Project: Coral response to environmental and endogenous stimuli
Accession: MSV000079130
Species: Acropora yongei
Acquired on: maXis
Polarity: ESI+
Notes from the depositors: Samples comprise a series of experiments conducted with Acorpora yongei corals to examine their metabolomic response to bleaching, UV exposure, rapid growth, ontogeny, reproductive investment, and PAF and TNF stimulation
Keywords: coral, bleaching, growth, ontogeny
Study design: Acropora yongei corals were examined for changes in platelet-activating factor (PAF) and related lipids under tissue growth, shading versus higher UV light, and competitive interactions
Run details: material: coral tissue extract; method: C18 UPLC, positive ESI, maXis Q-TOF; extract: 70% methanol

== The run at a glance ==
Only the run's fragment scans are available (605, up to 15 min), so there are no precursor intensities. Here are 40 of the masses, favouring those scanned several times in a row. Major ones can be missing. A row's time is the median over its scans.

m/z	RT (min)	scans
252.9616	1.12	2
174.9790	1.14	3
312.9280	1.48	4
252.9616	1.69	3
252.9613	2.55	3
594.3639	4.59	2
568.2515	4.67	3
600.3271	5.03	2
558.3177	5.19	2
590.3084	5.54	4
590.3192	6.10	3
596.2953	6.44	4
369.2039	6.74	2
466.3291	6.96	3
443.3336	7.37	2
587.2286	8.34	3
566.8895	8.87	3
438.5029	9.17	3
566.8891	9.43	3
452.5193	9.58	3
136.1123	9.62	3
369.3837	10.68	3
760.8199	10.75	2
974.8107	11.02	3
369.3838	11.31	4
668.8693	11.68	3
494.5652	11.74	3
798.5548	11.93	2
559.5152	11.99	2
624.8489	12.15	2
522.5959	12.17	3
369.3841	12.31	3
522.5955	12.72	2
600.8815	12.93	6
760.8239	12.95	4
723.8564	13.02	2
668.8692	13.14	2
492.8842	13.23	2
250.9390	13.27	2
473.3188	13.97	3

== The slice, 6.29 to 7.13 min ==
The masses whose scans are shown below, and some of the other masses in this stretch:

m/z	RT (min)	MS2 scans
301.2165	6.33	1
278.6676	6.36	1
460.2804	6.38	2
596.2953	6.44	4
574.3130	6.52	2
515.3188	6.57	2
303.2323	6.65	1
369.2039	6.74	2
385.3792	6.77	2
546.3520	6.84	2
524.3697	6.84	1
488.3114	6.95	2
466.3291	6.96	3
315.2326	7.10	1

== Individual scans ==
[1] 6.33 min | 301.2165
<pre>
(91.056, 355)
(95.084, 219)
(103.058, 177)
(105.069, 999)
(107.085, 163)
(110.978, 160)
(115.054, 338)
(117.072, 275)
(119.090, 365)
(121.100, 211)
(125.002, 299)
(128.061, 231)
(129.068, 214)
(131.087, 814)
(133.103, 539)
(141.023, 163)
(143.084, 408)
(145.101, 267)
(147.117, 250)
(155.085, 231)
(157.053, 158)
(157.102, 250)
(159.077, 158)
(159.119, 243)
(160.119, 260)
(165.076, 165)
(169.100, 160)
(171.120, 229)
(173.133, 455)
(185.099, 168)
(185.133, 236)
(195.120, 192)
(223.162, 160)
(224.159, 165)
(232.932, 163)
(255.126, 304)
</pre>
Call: Ion formula C20H29O2+; adduct and structure open.

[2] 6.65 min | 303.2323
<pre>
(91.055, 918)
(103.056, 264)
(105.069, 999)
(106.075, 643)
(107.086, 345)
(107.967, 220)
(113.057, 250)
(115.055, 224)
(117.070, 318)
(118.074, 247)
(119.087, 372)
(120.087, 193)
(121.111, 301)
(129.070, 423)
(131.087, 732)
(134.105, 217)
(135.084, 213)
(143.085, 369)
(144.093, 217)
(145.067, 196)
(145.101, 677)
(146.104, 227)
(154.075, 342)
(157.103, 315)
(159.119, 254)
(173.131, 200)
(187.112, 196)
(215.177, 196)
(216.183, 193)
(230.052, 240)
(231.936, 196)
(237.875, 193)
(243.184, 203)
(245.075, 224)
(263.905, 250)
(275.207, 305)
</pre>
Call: Ion formula C20H31O2+; adduct and structure open.

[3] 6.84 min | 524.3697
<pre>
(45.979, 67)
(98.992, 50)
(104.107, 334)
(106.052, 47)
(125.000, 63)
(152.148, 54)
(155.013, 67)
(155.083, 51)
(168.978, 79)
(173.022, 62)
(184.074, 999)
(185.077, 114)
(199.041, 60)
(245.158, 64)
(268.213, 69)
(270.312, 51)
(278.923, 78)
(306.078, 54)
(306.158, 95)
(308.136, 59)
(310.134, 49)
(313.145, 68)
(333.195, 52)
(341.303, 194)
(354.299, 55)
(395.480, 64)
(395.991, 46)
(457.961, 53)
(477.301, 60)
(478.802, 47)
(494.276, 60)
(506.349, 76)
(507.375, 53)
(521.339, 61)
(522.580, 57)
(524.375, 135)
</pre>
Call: Ion formula C26H55NO7P+; adduct and structure open. Likely class: Glycerophospholipids.

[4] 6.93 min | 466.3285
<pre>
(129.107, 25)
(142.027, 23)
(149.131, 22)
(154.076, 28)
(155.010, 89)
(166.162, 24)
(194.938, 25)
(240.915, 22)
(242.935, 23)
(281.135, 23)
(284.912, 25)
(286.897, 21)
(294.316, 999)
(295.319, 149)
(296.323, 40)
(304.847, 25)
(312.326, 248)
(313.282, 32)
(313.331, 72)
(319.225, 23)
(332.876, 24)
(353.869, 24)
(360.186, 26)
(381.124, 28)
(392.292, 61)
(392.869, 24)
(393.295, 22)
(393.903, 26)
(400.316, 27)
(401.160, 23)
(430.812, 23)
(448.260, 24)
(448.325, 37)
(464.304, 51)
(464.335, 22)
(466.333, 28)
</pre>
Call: C23H49NO6P+; most likely C23H48NO6P as [M+H]+. No structure assigned. Likely class: Glycerophospholipids.
Ranked candidates for C23H48NO6P [M+H]+:
CCCCCCCCC=CCCCCCCCCNCCOP(=O)(O)OCC(O)CO (in silico), p=0.09
other, p=0.91

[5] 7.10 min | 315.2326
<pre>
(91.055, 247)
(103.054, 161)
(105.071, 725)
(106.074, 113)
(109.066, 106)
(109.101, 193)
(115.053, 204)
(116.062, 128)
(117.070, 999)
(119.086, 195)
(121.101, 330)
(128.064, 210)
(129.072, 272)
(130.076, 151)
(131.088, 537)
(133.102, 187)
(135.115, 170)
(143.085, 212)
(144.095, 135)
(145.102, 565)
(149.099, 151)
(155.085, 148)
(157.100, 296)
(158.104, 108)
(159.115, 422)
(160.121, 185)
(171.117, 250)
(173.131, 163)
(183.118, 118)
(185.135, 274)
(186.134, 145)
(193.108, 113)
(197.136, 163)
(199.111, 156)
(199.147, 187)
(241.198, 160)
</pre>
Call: Ion formula C21H31O2+; adduct and structure open.

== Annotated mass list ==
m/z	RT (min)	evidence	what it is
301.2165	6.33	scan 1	C20H29O2+
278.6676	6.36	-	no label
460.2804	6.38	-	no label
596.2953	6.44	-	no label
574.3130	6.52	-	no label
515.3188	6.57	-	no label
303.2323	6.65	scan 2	C20H31O2+
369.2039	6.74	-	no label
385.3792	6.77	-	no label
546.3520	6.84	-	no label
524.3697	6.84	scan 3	C26H55NO7P+
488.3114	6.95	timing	probably [M+Na]+ of the molecule that gives 466.3291 (C23H48NO6P)
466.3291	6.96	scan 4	probably C23H48NO6P [M+H]+
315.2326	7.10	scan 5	C21H31O2+

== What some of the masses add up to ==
- At 6.96 min, 2 masses probably come from one molecule, C23H48NO6P: 466.3291 [M+H]+ and 488.3114 [M+Na]+.